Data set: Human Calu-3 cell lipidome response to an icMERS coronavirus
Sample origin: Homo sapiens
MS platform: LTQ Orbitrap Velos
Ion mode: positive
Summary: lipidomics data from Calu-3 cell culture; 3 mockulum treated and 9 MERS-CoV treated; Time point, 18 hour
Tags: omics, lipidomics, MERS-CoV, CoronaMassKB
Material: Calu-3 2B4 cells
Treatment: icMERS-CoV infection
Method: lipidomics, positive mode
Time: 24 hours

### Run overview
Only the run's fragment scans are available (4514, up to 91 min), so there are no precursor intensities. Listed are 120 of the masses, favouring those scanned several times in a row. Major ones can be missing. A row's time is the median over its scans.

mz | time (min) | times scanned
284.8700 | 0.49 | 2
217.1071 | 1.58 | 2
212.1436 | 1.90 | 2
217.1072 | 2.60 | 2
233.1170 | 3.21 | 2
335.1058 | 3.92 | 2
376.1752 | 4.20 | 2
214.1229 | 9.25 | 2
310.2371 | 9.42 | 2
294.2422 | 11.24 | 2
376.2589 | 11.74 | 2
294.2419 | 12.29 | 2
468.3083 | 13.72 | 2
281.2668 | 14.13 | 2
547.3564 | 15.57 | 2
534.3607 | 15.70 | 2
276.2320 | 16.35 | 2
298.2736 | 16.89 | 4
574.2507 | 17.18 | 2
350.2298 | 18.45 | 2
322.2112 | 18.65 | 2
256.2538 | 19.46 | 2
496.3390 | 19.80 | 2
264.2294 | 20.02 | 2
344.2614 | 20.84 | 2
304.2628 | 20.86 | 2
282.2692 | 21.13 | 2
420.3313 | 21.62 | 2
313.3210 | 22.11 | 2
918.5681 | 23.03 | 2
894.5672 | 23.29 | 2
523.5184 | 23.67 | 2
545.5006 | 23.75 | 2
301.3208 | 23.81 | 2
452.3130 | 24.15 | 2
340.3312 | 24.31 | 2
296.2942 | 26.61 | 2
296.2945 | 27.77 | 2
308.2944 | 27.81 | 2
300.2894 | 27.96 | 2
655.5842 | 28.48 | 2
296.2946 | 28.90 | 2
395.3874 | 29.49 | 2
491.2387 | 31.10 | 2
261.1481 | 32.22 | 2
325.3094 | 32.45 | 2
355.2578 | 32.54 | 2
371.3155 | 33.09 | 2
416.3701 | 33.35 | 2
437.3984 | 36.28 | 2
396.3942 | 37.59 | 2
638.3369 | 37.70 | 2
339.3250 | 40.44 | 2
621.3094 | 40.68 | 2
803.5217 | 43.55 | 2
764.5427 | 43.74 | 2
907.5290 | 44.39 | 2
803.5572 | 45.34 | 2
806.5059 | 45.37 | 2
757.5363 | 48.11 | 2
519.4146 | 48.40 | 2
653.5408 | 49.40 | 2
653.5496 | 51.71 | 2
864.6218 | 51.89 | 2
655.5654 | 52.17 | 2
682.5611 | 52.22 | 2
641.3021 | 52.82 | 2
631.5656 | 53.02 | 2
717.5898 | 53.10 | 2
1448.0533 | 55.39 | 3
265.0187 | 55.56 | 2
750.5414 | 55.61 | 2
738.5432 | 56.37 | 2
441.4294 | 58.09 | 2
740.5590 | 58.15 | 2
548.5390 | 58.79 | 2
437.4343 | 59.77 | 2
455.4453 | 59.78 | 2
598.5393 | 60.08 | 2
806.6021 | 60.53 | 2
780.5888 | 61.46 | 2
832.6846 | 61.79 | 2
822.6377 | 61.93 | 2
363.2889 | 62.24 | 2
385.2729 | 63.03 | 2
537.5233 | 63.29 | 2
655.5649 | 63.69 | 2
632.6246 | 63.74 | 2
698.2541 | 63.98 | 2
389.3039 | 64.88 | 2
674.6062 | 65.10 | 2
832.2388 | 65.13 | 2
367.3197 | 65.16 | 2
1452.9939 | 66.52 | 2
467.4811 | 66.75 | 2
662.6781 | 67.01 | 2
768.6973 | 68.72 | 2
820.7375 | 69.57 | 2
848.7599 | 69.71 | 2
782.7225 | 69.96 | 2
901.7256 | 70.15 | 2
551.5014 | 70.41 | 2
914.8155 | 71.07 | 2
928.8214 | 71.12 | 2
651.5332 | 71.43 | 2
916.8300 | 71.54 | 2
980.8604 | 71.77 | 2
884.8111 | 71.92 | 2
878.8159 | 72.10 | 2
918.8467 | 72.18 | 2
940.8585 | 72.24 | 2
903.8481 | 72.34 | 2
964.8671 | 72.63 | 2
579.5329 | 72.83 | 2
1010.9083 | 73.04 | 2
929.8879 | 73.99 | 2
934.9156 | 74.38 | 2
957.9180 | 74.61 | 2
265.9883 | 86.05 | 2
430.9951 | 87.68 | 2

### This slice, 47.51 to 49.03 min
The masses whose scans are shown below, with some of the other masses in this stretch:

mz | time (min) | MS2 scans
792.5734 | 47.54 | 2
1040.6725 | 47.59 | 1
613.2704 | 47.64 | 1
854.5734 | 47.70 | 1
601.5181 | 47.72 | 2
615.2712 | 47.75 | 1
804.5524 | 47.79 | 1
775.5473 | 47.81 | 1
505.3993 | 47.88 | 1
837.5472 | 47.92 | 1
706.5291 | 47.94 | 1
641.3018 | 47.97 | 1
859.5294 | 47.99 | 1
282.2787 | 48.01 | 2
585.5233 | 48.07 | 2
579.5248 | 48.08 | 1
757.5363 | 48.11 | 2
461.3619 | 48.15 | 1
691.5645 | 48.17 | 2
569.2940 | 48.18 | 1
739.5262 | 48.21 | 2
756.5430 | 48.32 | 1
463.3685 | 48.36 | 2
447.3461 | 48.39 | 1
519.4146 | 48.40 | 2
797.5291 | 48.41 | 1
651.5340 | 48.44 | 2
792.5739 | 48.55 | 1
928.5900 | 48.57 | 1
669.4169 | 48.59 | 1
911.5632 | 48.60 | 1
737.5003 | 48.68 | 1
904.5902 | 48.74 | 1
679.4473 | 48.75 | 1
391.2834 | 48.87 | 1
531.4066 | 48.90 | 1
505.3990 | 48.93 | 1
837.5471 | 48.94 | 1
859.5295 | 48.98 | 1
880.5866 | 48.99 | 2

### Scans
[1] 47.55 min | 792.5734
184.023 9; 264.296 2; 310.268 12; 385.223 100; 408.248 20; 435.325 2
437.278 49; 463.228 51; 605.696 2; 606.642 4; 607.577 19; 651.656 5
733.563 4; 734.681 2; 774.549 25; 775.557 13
Ion formula probably C42H83NO10P+. A better scan would help confirm this.

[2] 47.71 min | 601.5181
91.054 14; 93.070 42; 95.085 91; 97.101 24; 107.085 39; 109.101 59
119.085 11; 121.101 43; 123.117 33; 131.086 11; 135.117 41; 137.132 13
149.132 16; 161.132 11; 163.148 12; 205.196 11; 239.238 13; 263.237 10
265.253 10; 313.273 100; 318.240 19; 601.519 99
Ion formula probably C39H69O4+.
Fragment ions:
91.054 C7H7+
93.070 C7H9+
95.085 C7H11+
97.101 C7H13+
107.085 C8H11+
109.101 C8H13+
119.085 C9H11+
121.101 C9H13+
123.117 C9H15+
131.086 C10H11+
135.117 C10H15+
137.132 C10H17+
149.132 C11H17+
161.132 C12H17+
163.148 C12H19+
205.196 C15H25+
239.238 C16H31O+
263.237 C18H31O+
265.253 C18H33O+
313.273 C19H37O3+
601.519 C39H69O4+ precursor

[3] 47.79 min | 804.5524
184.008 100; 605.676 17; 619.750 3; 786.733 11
Ion formula probably C46H79NO8P+. A better scan would help confirm this.

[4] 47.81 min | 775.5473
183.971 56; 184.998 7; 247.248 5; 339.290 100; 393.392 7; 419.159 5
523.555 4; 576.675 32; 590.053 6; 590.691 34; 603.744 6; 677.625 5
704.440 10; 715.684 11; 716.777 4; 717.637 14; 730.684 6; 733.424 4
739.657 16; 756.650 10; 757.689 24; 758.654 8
Ion C42H80O10P+, likely [M+H]+ of C42H79O10P; structure open. Some main peaks are unassigned, so the spectrum may be mixed.

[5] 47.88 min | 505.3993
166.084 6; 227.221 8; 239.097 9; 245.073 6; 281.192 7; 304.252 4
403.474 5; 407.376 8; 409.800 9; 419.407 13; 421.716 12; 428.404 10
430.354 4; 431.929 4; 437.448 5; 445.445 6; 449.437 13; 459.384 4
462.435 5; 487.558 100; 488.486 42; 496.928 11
Ion formula probably C30H53N2O4+. A better scan would help confirm this.

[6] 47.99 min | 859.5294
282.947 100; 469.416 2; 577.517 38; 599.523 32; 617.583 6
A weak lead: PI 34:1, C43H81O13P, [M+Na]+.
Fragment ions:
282.947 C4H5NaO11P+
599.523 C36H71O6+
617.583 C39H78NaO3+

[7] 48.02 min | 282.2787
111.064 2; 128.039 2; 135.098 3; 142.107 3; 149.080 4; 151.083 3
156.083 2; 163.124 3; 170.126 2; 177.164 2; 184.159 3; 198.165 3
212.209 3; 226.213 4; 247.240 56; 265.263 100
Ion formula probably C18H36NO+. Some main peaks are unassigned, so the spectrum may be mixed.

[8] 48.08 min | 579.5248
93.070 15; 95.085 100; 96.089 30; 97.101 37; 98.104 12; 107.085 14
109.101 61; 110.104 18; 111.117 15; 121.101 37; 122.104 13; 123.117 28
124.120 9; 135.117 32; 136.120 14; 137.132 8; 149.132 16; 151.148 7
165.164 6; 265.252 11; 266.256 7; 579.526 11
Low-mass fragments fit 165.164 C12H21+, 151.148 C11H19+, 149.132 C11H17+, 137.132 C10H17+, 135.117 C10H15+, 123.117 C9H15+, 121.101 C9H13+, 111.117 C8H15+, 109.101 C8H13+, 107.085 C8H11+, 97.101 C7H13+, 95.085 C7H11+, 93.070 C7H9+. Tentative formulas, best first: C39H67N2O+, score 0.10. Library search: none.

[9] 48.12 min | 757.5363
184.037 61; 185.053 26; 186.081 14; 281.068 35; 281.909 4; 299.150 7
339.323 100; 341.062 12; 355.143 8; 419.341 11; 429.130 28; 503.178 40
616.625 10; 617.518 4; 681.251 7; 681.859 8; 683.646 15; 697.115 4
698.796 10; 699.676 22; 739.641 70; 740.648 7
Ion formula probably C42H78O9P+. A better scan would help confirm this.

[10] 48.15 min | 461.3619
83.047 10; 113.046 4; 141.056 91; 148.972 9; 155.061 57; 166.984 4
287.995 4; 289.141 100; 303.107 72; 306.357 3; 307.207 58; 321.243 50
The ion is C29H49O4+. A better scan would help confirm this. Some main peaks are unassigned, so the spectrum may be mixed.

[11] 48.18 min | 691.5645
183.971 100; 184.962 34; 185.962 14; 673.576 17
Reads as inorganic or metal-containing ion. A better scan would help confirm this.

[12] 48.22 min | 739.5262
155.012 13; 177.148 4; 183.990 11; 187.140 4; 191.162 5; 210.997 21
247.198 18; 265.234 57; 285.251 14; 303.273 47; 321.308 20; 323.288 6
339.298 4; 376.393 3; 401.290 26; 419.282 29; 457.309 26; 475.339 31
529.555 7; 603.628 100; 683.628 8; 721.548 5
Ion formula probably C42H76O8P+. This ion alone may not settle the call.

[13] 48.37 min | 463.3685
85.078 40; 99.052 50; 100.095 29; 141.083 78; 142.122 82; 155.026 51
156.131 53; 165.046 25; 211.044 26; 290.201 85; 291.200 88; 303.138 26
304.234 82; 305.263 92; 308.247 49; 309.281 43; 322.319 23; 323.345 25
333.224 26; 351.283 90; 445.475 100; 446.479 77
Low-mass fragments fit 142.122 C8H16NO+. Formula: undetermined. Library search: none.

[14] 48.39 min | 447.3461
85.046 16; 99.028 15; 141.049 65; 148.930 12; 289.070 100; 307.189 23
Ion formula probably C28H47O4+. A better scan would help confirm this. Some main peaks are unassigned, so the spectrum may be mixed.

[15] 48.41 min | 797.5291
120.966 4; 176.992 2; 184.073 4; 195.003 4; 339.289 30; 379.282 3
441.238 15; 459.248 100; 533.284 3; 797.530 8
Ion formula probably C42H79NaO10P+.
Fragment ions:
195.003 C3H9NaO6P+
339.289 C21H39O3+
441.238 C21H39NaO6P+
459.248 C21H41NaO7P+
797.530 C42H79NaO10P+ precursor

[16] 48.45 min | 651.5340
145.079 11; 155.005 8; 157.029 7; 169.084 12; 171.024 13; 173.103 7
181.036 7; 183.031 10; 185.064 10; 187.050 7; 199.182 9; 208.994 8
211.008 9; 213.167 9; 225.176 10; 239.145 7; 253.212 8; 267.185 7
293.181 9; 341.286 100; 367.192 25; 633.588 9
The ion is C43H71O4+. A better scan would help confirm this.

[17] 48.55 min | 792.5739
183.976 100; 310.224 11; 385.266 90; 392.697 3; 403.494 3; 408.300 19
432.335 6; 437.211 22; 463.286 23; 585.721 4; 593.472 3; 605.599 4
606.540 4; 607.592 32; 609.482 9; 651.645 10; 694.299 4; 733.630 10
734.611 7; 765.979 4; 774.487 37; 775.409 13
Ion formula probably C42H83NO10P+.

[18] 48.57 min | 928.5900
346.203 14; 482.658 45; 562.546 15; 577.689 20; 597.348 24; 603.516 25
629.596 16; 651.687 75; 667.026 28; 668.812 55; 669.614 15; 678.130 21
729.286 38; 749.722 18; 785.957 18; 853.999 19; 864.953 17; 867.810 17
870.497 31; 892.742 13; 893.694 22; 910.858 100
Ion formula probably C49H87NO13P+. Some main peaks are unassigned, so the spectrum may be mixed.

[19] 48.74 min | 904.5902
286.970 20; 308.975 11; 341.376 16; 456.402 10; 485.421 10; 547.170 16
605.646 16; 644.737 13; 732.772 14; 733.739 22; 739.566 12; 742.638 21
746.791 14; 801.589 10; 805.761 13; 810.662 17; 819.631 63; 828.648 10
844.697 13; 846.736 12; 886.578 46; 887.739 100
Ion formula probably C47H87NO13P+.

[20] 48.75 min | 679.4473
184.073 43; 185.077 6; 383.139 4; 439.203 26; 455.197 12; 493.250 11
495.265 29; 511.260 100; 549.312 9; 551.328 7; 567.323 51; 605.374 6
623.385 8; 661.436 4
Tentative formulas, best first: C44H59N2O4+, score 0.15. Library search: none.

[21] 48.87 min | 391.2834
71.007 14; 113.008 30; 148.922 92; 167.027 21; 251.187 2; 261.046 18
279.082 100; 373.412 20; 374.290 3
Ion formula probably C24H39O4+. A better scan would help confirm this. Some main peaks are unassigned, so the spectrum may be mixed.

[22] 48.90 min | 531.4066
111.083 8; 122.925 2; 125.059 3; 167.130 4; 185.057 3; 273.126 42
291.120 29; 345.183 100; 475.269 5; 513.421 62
Ion formula probably C30H59O5S+. A better scan would help confirm this. Some main peaks are unassigned, so the spectrum may be mixed.

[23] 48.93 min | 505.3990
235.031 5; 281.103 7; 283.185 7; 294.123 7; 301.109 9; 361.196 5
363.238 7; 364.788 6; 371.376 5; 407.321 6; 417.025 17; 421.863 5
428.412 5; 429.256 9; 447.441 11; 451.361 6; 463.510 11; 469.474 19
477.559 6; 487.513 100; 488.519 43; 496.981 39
Reads as siloxane background ion. A better scan would help confirm this.

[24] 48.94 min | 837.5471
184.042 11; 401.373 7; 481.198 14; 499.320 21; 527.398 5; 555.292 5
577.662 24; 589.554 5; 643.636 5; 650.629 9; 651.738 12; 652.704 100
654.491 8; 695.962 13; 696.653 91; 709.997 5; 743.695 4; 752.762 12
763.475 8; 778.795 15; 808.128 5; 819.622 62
Ion formula probably C43H82O13P+. This ion alone may not settle the call. Some main peaks are unassigned, so the spectrum may be mixed.

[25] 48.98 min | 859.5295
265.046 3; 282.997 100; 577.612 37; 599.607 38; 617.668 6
A weak lead: PI 34:1, C43H81O13P, [M+Na]+. A better scan would help confirm this.

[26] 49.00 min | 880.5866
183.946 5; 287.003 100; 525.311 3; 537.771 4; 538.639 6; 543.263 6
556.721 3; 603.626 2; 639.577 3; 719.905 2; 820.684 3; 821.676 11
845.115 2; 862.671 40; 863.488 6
Ion formula probably C45H87NO13P+. This ion alone may not settle the call.
Fragment ions:
287.003 C10H7O10+

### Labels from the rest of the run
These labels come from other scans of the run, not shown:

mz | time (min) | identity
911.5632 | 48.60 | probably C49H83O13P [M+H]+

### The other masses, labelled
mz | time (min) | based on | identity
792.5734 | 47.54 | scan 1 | tentatively C42H83NO10P+
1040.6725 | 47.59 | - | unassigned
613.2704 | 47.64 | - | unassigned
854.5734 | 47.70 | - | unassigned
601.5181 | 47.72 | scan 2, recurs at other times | tentatively C39H69O4+ (perhaps background, or a peak's tail)
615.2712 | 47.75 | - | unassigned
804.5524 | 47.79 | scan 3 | tentatively C46H79NO8P+
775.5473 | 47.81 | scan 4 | probably C42H79O10P [M+H]+ (the spectrum may be mixed)
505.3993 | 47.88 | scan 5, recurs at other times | tentatively C30H53N2O4+ (perhaps background, or a peak's tail)
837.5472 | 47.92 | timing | probably [M+H]+ of the molecule that gives 859.5294 (tentatively PI 34:1)
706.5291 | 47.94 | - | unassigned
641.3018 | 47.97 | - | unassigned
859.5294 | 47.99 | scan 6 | tentatively PI 34:1, C43H81O13P [M+Na]+
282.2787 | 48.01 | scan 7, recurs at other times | tentatively C18H36NO+ (the spectrum may be mixed) (perhaps background, or a peak's tail)
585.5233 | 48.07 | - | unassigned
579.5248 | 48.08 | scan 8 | unassigned
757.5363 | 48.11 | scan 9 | tentatively C42H78O9P+
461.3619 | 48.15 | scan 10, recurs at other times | probably C29H49O4+ (the spectrum may be mixed) (perhaps background, or a peak's tail)
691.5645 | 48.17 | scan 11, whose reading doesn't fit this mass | unassigned
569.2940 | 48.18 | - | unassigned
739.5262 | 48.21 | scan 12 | tentatively C42H76O8P+
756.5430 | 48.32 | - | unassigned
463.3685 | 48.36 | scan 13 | unassigned
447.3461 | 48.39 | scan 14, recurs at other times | tentatively C28H47O4+ (the spectrum may be mixed) (perhaps background, or a peak's tail)
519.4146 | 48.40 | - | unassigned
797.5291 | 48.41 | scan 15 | tentatively C42H79NaO10P+
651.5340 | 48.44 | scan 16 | probably C43H71O4+
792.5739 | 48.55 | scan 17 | tentatively C42H83NO10P+
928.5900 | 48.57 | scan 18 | tentatively C49H87NO13P+ (the spectrum may be mixed)
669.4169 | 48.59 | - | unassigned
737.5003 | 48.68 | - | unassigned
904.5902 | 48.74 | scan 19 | tentatively C47H87NO13P+
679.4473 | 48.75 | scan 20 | unassigned
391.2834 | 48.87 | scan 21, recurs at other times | tentatively C24H39O4+ (the spectrum may be mixed) (perhaps background, or a peak's tail)
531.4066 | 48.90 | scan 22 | tentatively C30H59O5S+ (the spectrum may be mixed)
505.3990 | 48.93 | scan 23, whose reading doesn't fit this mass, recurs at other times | unassigned (perhaps background, or a peak's tail)
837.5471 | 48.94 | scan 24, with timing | probably [M+H]+ of the molecule that gives 859.5295 (tentatively PI 34:1)
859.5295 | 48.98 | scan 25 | tentatively PI 34:1, C43H81O13P [M+Na]+
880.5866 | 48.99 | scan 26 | tentatively C45H87NO13P+

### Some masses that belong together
- At 47.99 min, 2 masses probably come from one molecule, tentatively PI 34:1 (C43H81O13P): 859.5294 [M+Na]+ and 837.5472 [M+H]+.
- At 48.98 min, 2 masses probably come from one molecule, tentatively PI 34:1 (C43H81O13P): 859.5295 [M+Na]+ and 837.5471 [M+H]+.